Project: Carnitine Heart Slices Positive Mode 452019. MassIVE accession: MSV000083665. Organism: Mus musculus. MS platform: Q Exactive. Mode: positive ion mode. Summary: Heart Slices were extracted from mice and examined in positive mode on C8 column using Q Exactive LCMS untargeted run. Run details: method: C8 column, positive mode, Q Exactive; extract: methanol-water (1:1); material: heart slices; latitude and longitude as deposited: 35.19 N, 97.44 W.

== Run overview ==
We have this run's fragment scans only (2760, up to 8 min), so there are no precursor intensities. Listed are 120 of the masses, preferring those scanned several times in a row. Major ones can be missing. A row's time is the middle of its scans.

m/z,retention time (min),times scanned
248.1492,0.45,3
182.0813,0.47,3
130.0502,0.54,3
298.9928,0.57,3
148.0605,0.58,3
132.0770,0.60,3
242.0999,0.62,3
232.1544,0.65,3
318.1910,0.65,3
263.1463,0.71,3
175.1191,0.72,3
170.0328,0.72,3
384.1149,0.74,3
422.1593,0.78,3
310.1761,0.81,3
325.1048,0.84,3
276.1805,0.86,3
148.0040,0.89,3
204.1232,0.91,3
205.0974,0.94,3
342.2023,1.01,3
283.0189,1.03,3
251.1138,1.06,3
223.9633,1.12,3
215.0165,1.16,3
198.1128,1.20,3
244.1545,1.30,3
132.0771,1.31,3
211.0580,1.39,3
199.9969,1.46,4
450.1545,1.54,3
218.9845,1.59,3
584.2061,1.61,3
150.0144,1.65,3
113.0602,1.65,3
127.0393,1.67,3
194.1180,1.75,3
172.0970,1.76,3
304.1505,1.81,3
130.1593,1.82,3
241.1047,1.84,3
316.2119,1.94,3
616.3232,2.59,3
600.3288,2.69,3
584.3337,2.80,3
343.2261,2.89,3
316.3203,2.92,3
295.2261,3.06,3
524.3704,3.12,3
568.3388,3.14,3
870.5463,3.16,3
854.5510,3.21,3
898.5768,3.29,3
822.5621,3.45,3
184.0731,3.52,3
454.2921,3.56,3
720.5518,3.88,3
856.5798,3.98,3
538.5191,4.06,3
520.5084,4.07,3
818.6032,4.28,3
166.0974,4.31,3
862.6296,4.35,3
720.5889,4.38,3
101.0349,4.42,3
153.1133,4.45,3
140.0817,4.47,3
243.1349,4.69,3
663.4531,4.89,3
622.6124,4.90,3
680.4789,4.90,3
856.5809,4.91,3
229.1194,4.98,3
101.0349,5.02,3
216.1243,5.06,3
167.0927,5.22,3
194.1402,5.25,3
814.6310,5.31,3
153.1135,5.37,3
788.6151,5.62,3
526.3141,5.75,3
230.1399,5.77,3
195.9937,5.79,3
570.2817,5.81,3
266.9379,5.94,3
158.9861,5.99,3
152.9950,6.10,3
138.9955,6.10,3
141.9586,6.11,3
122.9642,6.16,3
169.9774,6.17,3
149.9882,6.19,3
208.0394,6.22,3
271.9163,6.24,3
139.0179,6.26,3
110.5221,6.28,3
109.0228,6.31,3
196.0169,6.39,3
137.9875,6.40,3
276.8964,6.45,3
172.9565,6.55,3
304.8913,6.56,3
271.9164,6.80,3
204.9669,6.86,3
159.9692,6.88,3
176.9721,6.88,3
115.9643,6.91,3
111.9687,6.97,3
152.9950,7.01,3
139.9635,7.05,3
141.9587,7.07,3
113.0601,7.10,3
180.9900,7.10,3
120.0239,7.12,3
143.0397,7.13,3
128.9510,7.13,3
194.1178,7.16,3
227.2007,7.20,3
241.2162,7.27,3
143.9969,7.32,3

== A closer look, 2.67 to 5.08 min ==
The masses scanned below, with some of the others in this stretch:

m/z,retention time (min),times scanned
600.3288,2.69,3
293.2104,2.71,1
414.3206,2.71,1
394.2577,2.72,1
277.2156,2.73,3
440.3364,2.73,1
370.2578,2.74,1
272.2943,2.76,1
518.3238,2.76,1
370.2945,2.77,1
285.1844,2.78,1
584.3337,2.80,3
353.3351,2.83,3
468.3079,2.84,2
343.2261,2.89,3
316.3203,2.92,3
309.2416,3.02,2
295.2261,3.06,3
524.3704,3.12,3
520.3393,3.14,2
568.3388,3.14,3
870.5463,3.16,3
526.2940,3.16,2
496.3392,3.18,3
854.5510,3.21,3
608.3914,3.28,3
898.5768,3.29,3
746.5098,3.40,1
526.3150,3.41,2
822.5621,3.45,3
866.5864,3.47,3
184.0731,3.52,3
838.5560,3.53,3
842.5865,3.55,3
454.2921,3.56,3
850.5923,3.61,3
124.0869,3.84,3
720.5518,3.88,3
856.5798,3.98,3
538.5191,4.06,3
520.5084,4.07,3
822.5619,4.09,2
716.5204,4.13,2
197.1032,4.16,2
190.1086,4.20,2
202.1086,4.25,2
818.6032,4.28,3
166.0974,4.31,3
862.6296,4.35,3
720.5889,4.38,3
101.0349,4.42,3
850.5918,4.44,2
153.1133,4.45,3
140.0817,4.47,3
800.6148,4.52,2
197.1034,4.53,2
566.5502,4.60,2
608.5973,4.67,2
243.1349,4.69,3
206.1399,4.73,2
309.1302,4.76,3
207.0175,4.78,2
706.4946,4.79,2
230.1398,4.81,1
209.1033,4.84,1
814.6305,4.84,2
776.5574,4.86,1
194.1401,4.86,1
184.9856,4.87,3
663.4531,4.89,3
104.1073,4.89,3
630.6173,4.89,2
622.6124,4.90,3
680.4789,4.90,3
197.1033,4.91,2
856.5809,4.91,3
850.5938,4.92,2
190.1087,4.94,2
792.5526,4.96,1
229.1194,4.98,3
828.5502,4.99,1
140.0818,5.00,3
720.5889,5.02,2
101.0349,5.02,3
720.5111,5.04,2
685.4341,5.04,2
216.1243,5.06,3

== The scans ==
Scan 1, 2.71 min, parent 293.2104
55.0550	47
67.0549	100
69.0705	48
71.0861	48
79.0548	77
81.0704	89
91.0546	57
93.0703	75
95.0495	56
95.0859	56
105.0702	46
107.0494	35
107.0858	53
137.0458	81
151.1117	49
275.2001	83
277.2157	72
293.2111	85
Composition C18H29O3+; not identified further. Confidence 1.00.
Peaks:
  293.2111 = C18H29O3+ precursor
  275.2001 = C18H27O2+ (H2O lost)
  151.1117 = C10H15O+
  107.0858 = C8H11+
  107.0494 = C7H7O+
  105.0702 = C8H9+
  95.0859 = C7H11+
  95.0495 = C6H7O+
  93.0703 = C7H9+
  91.0546 = C7H7+
  81.0704 = C6H9+
  79.0548 = C6H7+
  71.0861 = C5H11+
  69.0705 = C5H9+
  67.0549 = C5H7+
  55.0550 = C4H7+

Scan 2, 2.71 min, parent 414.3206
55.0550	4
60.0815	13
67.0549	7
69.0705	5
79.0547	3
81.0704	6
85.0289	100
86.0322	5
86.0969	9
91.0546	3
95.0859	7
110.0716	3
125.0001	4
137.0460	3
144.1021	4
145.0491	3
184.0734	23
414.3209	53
acylcarnitine; CAR 16:1;O; C23H43NO5; [M+H]+. The places of the oxygens and of any double bond are not determined.
Peaks:
  414.3209 = C23H44NO5+ precursor
  95.0859 = C7H11+
  86.0969 = C5H12N+
  85.0289 = C4H5O2+
  81.0704 = C6H9+
  69.0705 = C5H9+
  67.0549 = C5H7+
  60.0815 = C3H10N+
  55.0550 = C4H7+

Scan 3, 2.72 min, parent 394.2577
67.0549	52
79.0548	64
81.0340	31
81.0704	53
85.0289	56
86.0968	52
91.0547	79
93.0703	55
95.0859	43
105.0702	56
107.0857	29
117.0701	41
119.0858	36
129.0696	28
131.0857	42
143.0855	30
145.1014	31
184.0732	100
[M+H]+ of CAR 15:4;O, C22H35NO5 (rule-based lipid annotation). Only the carbons, unsaturation and extra oxygens of the chain are known.
Peaks:
  145.1014 = C11H13+
  143.0855 = C11H11+
  131.0857 = C10H11+
  129.0696 = C10H9+
  119.0858 = C9H11+
  117.0701 = C9H9+
  107.0857 = C8H11+
  105.0702 = C8H9+
  95.0859 = C7H11+
  93.0703 = C7H9+
  91.0547 = C7H7+
  86.0968 = C5H12N+
  85.0289 = C4H5O2+
  81.0704 = C6H9+
  81.0340 = C5H5O+
  79.0548 = C6H7+
  67.0549 = C5H7+

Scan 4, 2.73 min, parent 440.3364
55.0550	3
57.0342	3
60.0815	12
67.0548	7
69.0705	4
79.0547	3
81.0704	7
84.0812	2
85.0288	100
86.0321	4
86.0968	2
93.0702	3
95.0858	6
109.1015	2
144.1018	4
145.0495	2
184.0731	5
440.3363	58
Level 3: CAR 18:2;O | C25H45NO5 | [M+H]+.
Peaks:
  440.3363 = C25H46NO5+ precursor
  95.0858 = C7H11+
  85.0288 = C4H5O2+
  81.0704 = C6H9+
  67.0548 = C5H7+
  60.0815 = C3H10N+

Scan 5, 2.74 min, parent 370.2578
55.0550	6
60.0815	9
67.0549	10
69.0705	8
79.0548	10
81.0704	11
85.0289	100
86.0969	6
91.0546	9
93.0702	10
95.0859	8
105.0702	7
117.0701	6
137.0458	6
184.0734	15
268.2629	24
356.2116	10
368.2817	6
acylcarnitine; CAR 13:2;O; C20H35NO5; [M+H]+.
Peaks:
  137.0458 = C4H9O5+
  117.0701 = C9H9+
  105.0702 = C8H9+
  95.0859 = C7H11+
  93.0702 = C7H9+
  91.0546 = C7H7+
  86.0969 = C5H12N+
  85.0289 = C4H5O2+
  81.0704 = C6H9+
  79.0548 = C6H7+
  69.0705 = C5H9+
  67.0549 = C5H7+
  60.0815 = C3H10N+
  55.0550 = C4H7+

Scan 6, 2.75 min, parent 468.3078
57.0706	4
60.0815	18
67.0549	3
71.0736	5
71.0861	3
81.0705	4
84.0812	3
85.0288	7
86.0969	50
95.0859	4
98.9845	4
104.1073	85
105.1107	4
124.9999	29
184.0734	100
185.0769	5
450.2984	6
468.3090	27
[M+H]+ of LPC 14:0, C22H46NO7P (rule-based lipid annotation).
Peaks:
  468.3090 = C22H47NO7P+ precursor
  450.2984 = C22H45NO6P+ (H2O lost)
  184.0734 = C5H15NO4P+
  124.9999 = C2H6O4P+
  104.1073 = C5H14NO+
  86.0969 = C5H12N+
  85.0288 = C4H5O2+
  81.0705 = C6H9+
  60.0815 = C3H10N+

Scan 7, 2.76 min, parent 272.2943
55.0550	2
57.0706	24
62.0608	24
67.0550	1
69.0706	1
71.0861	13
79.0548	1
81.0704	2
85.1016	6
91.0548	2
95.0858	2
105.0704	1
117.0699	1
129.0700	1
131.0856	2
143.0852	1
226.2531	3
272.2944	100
Likely formula C17H37NO ([M+H]+, ion C17H38NO+). Confidence 0.98.
Peaks:
  272.2944 = C17H38NO+ precursor
  226.2531 = C15H32N+ (C2H6O lost)
  95.0858 = C7H11+
  85.1016 = C6H13+
  81.0704 = C6H9+
  71.0861 = C5H11+
  69.0706 = C5H9+
  67.0550 = C5H7+
  62.0608 = C2H8NO+
  57.0706 = C4H9+
  55.0550 = C4H7+

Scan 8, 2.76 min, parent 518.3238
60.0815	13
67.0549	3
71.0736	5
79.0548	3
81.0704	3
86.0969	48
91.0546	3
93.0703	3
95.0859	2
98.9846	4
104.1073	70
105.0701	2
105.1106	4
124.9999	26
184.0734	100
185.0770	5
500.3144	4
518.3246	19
Fragments are those of a lysophosphatidylcholine. Mass fits LPC 18:3, C26H48NO7P, as [M+H]+.
Peaks:
  518.3246 = C26H49NO7P+ precursor
  500.3144 = C26H47NO6P+ (H2O lost)
  184.0734 = C5H15NO4P+
  124.9999 = C2H6O4P+
  104.1073 = C5H14NO+
  98.9846 = H4O4P+
  86.0969 = C5H12N+
  60.0815 = C3H10N+

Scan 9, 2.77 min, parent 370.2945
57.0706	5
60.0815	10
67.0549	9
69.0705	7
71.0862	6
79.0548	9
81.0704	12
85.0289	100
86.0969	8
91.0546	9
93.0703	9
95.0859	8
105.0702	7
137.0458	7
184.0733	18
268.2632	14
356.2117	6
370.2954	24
CAR 14:1, C21H39NO4, [M+H]+; acylcarnitine by its class-specific fragments.
Peaks:
  370.2954 = C21H40NO4+ precursor
  268.2632 = C17H34NO+
  105.0702 = C8H9+
  95.0859 = C7H11+
  93.0703 = C7H9+
  91.0546 = C7H7+
  86.0969 = C5H12N+
  85.0289 = C4H5O2+
  81.0704 = C6H9+
  79.0548 = C6H7+
  71.0862 = C5H11+
  69.0705 = C5H9+
  67.0549 = C5H7+
  60.0815 = C3H10N+
  57.0706 = C4H9+

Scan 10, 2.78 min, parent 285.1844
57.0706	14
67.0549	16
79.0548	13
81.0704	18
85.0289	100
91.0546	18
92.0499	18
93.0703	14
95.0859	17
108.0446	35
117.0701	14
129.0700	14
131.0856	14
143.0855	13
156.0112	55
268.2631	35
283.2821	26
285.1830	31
Composition C19H25O2+; not identified further. Confidence 1.00.
Peaks:
  285.1830 = C19H25O2+ precursor
  143.0855 = C11H11+
  131.0856 = C10H11+
  129.0700 = C10H9+
  117.0701 = C9H9+
  95.0859 = C7H11+
  93.0703 = C7H9+
  91.0546 = C7H7+
  85.0289 = C4H5O2+
  81.0704 = C6H9+
  79.0548 = C6H7+
  67.0549 = C5H7+
  57.0706 = C4H9+

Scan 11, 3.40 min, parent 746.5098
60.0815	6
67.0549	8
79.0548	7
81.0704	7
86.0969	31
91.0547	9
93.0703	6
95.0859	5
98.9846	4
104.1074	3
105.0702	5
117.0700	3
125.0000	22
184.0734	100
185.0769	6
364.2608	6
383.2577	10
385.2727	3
Best ion formula, uncertain: C41H74NNaO7P+. Another ion of the same compound would help confirm this. Confidence 0.88.
Peaks:
  105.0702 = C8H9+
  95.0859 = C7H11+
  93.0703 = C7H9+
  91.0547 = C7H7+
  86.0969 = C5H12N+
  81.0704 = C6H9+
  79.0548 = C6H7+
  67.0549 = C5H7+
  60.0815 = C3H10N+

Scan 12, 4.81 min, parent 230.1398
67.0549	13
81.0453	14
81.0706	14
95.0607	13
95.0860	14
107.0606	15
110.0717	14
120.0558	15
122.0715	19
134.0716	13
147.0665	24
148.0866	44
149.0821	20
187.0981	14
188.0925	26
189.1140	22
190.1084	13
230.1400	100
Best ion formula, uncertain: C12H16N5+. This scan alone may not settle the call. Confidence 0.74.
Peaks:
  230.1400 = C12H16N5+ precursor
  190.1084 = C9H12N5+ (C3H4 lost)
  189.1140 = C10H13N4+ (C2H3N lost)
  187.0981 = C10H11N4+ (C2H5N lost)
  149.0821 = C7H9N4+ (C5H7N lost)
  148.0866 = C8H10N3+ (C4H6N2 lost)
  147.0665 = C7H7N4+ (C5H9N lost)
  134.0716 = C7H8N3+ (C5H8N2 lost)
  122.0715 = C6H8N3+
  120.0558 = C6H6N3+
  110.0717 = C5H8N3+
  107.0606 = C6H7N2+
  95.0860 = C7H11+
  95.0607 = C5H7N2+
  81.0706 = C6H9+
  81.0453 = C4H5N2+
  67.0549 = C5H7+

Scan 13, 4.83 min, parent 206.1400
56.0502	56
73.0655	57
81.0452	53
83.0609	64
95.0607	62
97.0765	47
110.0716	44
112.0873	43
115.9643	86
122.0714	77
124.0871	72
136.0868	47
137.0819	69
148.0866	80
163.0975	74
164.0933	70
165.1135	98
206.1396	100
Composition C10H16N5+; not identified further. This scan alone may not settle the call. Confidence 0.91.
Peaks:
  206.1396 = C10H16N5+ precursor
  165.1135 = C8H13N4+ (C2H3N lost)
  164.0933 = C7H10N5+ (C3H6 lost)
  163.0975 = C8H11N4+ (C2H5N lost)
  148.0866 = C8H10N3+ (C2H6N2 lost)
  137.0819 = C6H9N4+ (C4H7N lost)
  136.0868 = C7H10N3+ (C3H6N2 lost)
  124.0871 = C6H10N3+ (C4H6N2 lost)
  122.0714 = C6H8N3+ (C4H8N2 lost)
  112.0873 = C5H10N3+ (C5H6N2 lost)
  110.0716 = C5H8N3+ (C5H8N2 lost)
  97.0765 = C5H9N2+
  95.0607 = C5H7N2+
  83.0609 = C4H7N2+
  81.0452 = C4H5N2+
  56.0502 = C3H6N+

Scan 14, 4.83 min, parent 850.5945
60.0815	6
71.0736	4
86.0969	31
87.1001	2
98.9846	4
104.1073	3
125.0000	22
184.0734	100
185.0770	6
Tentatively the lipid PC 40:6;O (C48H84NO9P, [M+H]+). Confidence 0.68.
Peaks:
  184.0734 = C5H15NO4P+
  125.0000 = C2H6O4P+
  86.0969 = C5H12N+
  60.0815 = C3H10N+

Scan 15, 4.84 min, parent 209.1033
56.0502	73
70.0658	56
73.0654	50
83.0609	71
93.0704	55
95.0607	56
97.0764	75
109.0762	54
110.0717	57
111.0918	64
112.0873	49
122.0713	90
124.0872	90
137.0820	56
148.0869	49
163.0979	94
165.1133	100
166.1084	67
Best ion formula, uncertain: C9H13N4O2+. This scan alone may not settle the call. Confidence 0.85.
Peaks:
  165.1133 = C8H13N4+ (CO2 lost)
  163.0979 = C8H11N4+ (CH2O2 lost)
  148.0869 = C8H10N3+ (CH3NO2 lost)
  137.0820 = C6H9N4+ (C3H4O2 lost)
  124.0872 = C6H10N3+ (C3H3NO2 lost)
  122.0713 = C6H8N3+ (C3H5NO2 lost)
  112.0873 = C5H10N3+ (C4H3NO2 lost)
  111.0918 = C6H11N2+ (C3H2N2O2 lost)
  110.0717 = C5H8N3+ (C4H5NO2 lost)
  109.0762 = C6H9N2+
  97.0764 = C5H9N2+
  95.0607 = C5H7N2+
  93.0704 = C7H9+
  83.0609 = C4H7N2+
  73.0654 = C4H9O+
  70.0658 = C4H8N+
  56.0502 = C3H6N+

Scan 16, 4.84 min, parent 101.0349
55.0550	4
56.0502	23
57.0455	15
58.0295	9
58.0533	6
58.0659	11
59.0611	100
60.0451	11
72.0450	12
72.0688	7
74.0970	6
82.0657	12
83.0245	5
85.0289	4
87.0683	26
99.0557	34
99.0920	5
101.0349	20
Likely formula C3H4N2O2 ([M+H]+, ion C3H5N2O2+). Some main peaks are unassigned, so the spectrum may be mixed.

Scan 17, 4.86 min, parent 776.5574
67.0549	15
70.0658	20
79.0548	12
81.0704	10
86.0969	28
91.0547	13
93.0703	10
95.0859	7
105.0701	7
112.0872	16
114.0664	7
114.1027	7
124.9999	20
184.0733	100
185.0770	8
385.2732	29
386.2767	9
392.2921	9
Best ion formula, uncertain: C45H79NO7P+. Confidence 0.83. Likely class: Glycerophospholipids. This scan alone may not settle the call.
Peaks:
  392.2921 = C20H43NO4P+
  184.0733 = C5H15NO4P+
  124.9999 = C2H6O4P+
  105.0701 = C8H9+
  95.0859 = C7H11+
  93.0703 = C7H9+
  91.0547 = C7H7+
  86.0969 = C5H12N+
  81.0704 = C6H9+
  79.0548 = C6H7+
  70.0658 = C4H8N+
  67.0549 = C5H7+

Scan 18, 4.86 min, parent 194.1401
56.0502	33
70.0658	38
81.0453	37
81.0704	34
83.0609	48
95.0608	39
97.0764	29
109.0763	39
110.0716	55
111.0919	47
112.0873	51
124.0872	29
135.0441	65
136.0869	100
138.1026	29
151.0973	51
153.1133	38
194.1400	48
Best ion formula, uncertain: C9H16N5+. Confidence 0.57.
Peaks:
  194.1400 = C9H16N5+ precursor
  153.1133 = C7H13N4+ (C2H3N lost)
  151.0973 = C7H11N4+ (C2H5N lost)
  138.1026 = C7H12N3+ (C2H4N2 lost)
  136.0869 = C7H10N3+ (C2H6N2 lost)
  124.0872 = C6H10N3+ (C3H6N2 lost)
  112.0873 = C5H10N3+ (C4H6N2 lost)
  111.0919 = C6H11N2+ (C3H5N3 lost)
  110.0716 = C5H8N3+ (C4H8N2 lost)
  109.0763 = C6H9N2+ (C3H7N3 lost)
  97.0764 = C5H9N2+ (C4H7N3 lost)
  95.0608 = C5H7N2+ (C4H9N3 lost)
  83.0609 = C4H7N2+
  81.0704 = C6H9+
  81.0453 = C4H5N2+
  70.0658 = C4H8N+
  56.0502 = C3H6N+

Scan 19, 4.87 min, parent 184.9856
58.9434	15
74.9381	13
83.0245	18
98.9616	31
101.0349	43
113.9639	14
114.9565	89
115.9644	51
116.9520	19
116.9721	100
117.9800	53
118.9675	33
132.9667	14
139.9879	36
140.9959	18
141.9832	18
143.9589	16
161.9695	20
Likely inorganic or metal-containing ion. Confidence 0.80.

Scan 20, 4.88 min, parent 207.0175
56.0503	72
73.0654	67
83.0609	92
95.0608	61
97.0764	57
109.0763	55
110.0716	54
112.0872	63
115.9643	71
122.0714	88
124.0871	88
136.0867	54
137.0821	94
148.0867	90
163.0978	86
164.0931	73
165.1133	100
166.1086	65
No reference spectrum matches. No formula scored well. Fragments with one fitting formula: 95.0608 C5H7N2+, 83.0609 C4H7N2+, 56.0503 C3H6N+.

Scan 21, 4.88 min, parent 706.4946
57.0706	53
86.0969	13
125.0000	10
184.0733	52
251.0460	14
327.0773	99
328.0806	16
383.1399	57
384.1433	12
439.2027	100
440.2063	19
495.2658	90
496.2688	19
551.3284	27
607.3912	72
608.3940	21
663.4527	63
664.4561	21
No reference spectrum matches. No formula scored well. Fragments with one fitting formula: 86.0969 C5H12N+, 57.0706 C4H9+.

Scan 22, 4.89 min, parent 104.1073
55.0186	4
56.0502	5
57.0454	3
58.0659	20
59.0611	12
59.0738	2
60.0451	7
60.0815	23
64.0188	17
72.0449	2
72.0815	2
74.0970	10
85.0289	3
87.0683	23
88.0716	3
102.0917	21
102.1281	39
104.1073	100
Best ion formula, uncertain: C5H14NO+. Possibly formed in the source.

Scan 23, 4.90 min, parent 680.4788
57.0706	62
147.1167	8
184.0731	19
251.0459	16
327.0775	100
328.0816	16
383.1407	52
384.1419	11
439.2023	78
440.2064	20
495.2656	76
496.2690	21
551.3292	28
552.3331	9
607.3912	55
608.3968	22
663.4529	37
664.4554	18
[M+NH4]+ of C42H63O4P, probably Tris(2,4-di-tert-butylphenyl)phosphate, CC(C)(C)c1ccc(OP(=O)(Oc2ccc(C(C)(C)C)cc2C(C)(C)C)Oc2ccc(C(C)(C)C)cc2C(C)(C)C)c(C(C)(C)C)c1. Confidence 0.72. Likely class: Organic phosphoric acids and derivatives.
Peaks:
  663.4529 = C42H64O4P+ (NH3 lost)
  607.3912 = C38H56O4P+ (C4H11N lost)
  551.3292 = C34H48O4P+
  495.2656 = C30H40O4P+
  383.1407 = C22H24O4P+
  327.0775 = C18H16O4P+
  184.0731 = C5H15NO4P+
  147.1167 = C11H15+
  57.0706 = C4H9+ (*C(C)(C)C)
Ranked candidates for C42H63O4P [M+NH4]+:
  Tris(2,4-di-tert-butylphenyl)phosphate, CC(C)(C)c1ccc(OP(=O)(Oc2ccc(C(C)(C)C)cc2C(C)(C)C)Oc2ccc(C(C)(C)C)cc2C(C)(C)C)c(C(C)(C)C)c1: 72%
  something else: 28%

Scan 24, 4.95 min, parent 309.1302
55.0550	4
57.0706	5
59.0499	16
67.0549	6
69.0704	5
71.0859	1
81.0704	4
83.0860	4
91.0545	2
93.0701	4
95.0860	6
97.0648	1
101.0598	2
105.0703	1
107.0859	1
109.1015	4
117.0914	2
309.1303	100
[M+Na]+ of C14H22O6; best candidate, uncertain: C=C(C)C(=O)OCCOCCOCCOC(=O)C(=C)C. Another ion of the same compound would help confirm this. Confidence 0.56.
Peaks:
  309.1303 = C14H22NaO6+ precursor
  117.0914 = C6H13O2+
  109.1015 = C8H13+
  107.0859 = C8H11+
  105.0703 = C8H9+
  101.0598 = C5H9O2+
  97.0648 = C6H9O+
  95.0860 = C7H11+
  93.0701 = C7H9+
  91.0545 = C7H7+
  83.0860 = C6H11+
  81.0704 = C6H9+
  71.0859 = C5H11+
  69.0704 = C5H9+
  67.0549 = C5H7+
  59.0499 = C3H7O+
  57.0706 = C4H9+
  55.0550 = C4H7+

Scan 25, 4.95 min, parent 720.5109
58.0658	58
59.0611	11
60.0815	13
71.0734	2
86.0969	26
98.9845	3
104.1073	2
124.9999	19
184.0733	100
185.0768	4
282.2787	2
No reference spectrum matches. No formula scored well. Fragments with one fitting formula: 86.0969 C5H12N+, 60.0815 C3H10N+, 59.0611 C2H7N2+, 58.0658 C3H8N+.

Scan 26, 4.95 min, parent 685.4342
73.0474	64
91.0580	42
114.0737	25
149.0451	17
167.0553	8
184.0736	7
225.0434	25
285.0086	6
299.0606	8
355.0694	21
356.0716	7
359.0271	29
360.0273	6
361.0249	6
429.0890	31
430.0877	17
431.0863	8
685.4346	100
Likely siloxane background ion. Confidence 0.95.

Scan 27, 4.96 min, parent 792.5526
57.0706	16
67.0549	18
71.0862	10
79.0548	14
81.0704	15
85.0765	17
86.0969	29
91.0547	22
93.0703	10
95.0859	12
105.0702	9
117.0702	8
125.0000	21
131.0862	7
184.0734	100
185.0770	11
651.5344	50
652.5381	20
Best ion formula, uncertain: C45H79NO8P+. Confidence 0.85. Likely class: Glycerophospholipids.
Peaks:
  184.0734 = C5H15NO4P+
  131.0862 = C10H11+
  125.0000 = C2H6O4P+
  117.0702 = C9H9+
  105.0702 = C8H9+
  95.0859 = C7H11+
  93.0703 = C7H9+
  91.0547 = C7H7+
  86.0969 = C5H12N+
  81.0704 = C6H9+
  79.0548 = C6H7+
  71.0862 = C5H11+
  67.0549 = C5H7+
  57.0706 = C4H9+

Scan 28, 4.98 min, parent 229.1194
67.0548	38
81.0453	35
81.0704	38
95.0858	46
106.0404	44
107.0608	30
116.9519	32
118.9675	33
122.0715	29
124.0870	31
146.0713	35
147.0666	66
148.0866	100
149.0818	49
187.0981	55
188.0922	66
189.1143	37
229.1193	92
Best ion formula, uncertain: C11H13N6+. This spectrum alone may not be enough to confirm it. Confidence 0.68.
Peaks:
  229.1193 = C11H13N6+ precursor
  189.1143 = C10H13N4+ (CN2 lost)
  187.0981 = C10H11N4+ (CH2N2 lost)
  149.0818 = C7H9N4+ (C4H4N2 lost)
  148.0866 = C8H10N3+ (C3H3N3 lost)
  147.0666 = C7H7N4+ (C4H6N2 lost)
  146.0713 = C8H8N3+ (C3H5N3 lost)
  124.0870 = C6H10N3+
  122.0715 = C6H8N3+
  107.0608 = C6H7N2+
  106.0404 = C5H4N3+
  95.0858 = C7H11+
  81.0704 = C6H9+
  81.0453 = C4H5N2+
  67.0548 = C5H7+

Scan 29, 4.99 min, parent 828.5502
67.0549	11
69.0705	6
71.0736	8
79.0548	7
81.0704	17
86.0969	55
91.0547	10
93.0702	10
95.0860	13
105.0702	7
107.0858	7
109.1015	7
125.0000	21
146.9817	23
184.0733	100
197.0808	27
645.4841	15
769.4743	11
Best ion formula, uncertain: C46H80NNaO8P+. Confidence 0.85.
Peaks:
  197.0808 = C10H13O4+
  146.9817 = C2H5NaO4P+
  109.1015 = C8H13+
  107.0858 = C8H11+
  105.0702 = C8H9+
  95.0860 = C7H11+
  93.0702 = C7H9+
  91.0547 = C7H7+
  86.0969 = C5H12N+
  81.0704 = C6H9+
  79.0548 = C6H7+
  69.0705 = C5H9+
  67.0549 = C5H7+

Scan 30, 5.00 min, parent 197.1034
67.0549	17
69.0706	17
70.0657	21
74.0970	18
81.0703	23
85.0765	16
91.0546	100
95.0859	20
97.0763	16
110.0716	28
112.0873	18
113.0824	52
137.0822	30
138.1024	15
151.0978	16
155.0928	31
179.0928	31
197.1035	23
Likely formula C8H12N4O2 ([M+H]+, ion C8H13N4O2+). This scan alone may not settle the call. Confidence 0.82.
Peaks:
  197.1035 = C8H13N4O2+ precursor
  179.0928 = C8H11N4O+ (H2O lost)
  155.0928 = C6H11N4O+ (C2H2O lost)
  151.0978 = C7H11N4+ (CH2O2 lost)
  138.1024 = C7H12N3+ (CHNO2 lost)
  137.0822 = C6H9N4+ (C2H4O2 lost)
  113.0824 = C4H9N4+ (C4H4O2 lost)
  112.0873 = C5H10N3+ (C3H3NO2 lost)
  110.0716 = C5H8N3+ (C3H5NO2 lost)
  97.0763 = C5H9N2+
  85.0765 = C4H9N2+
  81.0703 = C6H9+
  70.0657 = C4H8N+
  69.0706 = C5H9+
  67.0549 = C5H7+

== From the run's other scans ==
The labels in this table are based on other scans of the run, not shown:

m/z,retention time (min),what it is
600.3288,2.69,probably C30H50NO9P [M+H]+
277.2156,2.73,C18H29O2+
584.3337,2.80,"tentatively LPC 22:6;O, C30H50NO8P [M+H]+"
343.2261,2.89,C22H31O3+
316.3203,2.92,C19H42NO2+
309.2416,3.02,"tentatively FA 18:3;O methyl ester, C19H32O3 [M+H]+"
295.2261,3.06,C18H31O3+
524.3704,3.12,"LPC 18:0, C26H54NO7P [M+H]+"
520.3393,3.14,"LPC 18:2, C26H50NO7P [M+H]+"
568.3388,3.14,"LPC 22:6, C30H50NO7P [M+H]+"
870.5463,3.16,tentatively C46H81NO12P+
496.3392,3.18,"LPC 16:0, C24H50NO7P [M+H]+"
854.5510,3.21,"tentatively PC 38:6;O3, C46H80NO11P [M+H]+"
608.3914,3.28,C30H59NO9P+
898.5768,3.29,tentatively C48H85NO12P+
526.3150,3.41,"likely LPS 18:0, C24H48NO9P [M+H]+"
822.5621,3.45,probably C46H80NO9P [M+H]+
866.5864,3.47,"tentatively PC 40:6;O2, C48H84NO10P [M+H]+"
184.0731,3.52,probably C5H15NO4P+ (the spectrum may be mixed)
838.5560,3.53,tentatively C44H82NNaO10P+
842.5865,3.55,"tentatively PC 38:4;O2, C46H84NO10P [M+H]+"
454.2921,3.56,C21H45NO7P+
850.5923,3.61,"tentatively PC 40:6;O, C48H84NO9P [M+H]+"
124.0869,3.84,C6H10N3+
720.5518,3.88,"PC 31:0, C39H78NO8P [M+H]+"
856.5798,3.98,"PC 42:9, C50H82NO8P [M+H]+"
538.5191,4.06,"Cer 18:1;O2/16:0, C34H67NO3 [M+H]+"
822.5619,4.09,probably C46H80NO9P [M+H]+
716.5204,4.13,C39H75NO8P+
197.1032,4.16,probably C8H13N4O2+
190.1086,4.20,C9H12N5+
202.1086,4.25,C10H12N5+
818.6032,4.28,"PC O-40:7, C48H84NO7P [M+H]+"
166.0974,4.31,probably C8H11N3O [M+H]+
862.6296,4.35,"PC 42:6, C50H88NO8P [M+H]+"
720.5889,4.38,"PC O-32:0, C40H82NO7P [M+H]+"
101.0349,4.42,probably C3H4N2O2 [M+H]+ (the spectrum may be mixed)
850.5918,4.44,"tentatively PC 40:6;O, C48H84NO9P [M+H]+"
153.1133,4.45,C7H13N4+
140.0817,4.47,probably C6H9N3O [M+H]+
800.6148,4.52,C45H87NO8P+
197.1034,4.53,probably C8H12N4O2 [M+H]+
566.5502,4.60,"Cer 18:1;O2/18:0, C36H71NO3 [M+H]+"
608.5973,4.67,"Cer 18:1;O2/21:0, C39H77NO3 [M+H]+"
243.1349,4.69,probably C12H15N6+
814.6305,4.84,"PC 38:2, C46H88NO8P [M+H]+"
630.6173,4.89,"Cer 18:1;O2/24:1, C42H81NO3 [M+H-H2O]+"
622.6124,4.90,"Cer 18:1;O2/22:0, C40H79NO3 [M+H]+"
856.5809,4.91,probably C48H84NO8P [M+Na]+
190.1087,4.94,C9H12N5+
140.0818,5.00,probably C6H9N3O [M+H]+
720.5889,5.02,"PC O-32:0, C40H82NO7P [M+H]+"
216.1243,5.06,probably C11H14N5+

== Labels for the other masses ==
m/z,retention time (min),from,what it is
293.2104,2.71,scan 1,C18H29O3+
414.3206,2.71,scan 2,"CAR 16:1;O, C23H43NO5 [M+H]+"
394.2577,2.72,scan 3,"CAR 15:4;O, C22H35NO5 [M+H]+"
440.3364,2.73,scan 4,"CAR 18:2;O, C25H45NO5 [M+H]+"
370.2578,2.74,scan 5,"CAR 13:2;O, C20H35NO5 [M+H]+"
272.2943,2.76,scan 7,probably C17H37NO [M+H]+
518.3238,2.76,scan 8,"LPC 18:3, C26H48NO7P [M+H]+"
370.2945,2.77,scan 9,"CAR 14:1, C21H39NO4 [M+H]+"
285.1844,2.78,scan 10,C19H25O2+
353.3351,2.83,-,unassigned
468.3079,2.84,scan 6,"LPC 14:0, C22H46NO7P [M+H]+"
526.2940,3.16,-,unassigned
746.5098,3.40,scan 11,tentatively C41H74NNaO7P+
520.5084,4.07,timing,probably [M+H-H2O]+ of the molecule that gives 538.5191 (Cer 18:1;O2/16:0)
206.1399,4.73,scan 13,probably C10H16N5+
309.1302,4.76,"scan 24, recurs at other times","tentatively C=C(C)C(=O)OCCOCCOCCOC(=O)C(=C)C, C14H22O6 [M+Na]+, usually a lab contaminant (perhaps background, or a peak's tail)"
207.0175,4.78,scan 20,unassigned
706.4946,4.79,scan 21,unassigned
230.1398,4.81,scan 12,tentatively C12H16N5+
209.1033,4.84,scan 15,tentatively C9H13N4O2+
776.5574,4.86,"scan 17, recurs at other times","tentatively C45H79NO7P+ (perhaps background, or a peak's tail)"
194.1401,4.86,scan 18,tentatively C9H16N5+
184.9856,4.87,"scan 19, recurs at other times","probably an inorganic or metal-containing ion (perhaps background, or a peak's tail)"
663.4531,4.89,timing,"probably [M+H]+ of the molecule that gives 680.4789 (likely Tris(2,4-di-tert-butylphenyl)phosphate), usually a lab contaminant"
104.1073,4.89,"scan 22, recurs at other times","tentatively C5H14NO+ (perhaps background, or a peak's tail)"
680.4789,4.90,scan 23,"likely Tris(2,4-di-tert-butylphenyl)phosphate, C42H63O4P [M+NH4]+, usually a lab contaminant"
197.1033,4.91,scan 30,probably C8H12N4O2 [M+H]+
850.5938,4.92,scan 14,"tentatively PC 40:6;O, C48H84NO9P [M+H]+"
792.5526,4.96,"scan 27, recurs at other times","tentatively C45H79NO8P+ (perhaps background, or a peak's tail)"
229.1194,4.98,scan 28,tentatively C11H13N6+
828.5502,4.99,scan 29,tentatively C46H80NNaO8P+
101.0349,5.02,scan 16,probably C3H4N2O2 [M+H]+ (the spectrum may be mixed)
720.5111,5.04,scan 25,unassigned
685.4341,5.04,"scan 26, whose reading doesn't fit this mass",unassigned

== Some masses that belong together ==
- At 4.06 min, 2 masses probably come from one molecule, Cer 18:1;O2/16:0 (C34H67NO3): 538.5191 [M+H]+ and 520.5084 [M+H-H2O]+.
- At 4.90 min, 2 masses probably come from one molecule, likely Tris(2,4-di-tert-butylphenyl)phosphate (C42H63O4P), usually a lab contaminant: 680.4789 [M+NH4]+ and 663.4531 [M+H]+.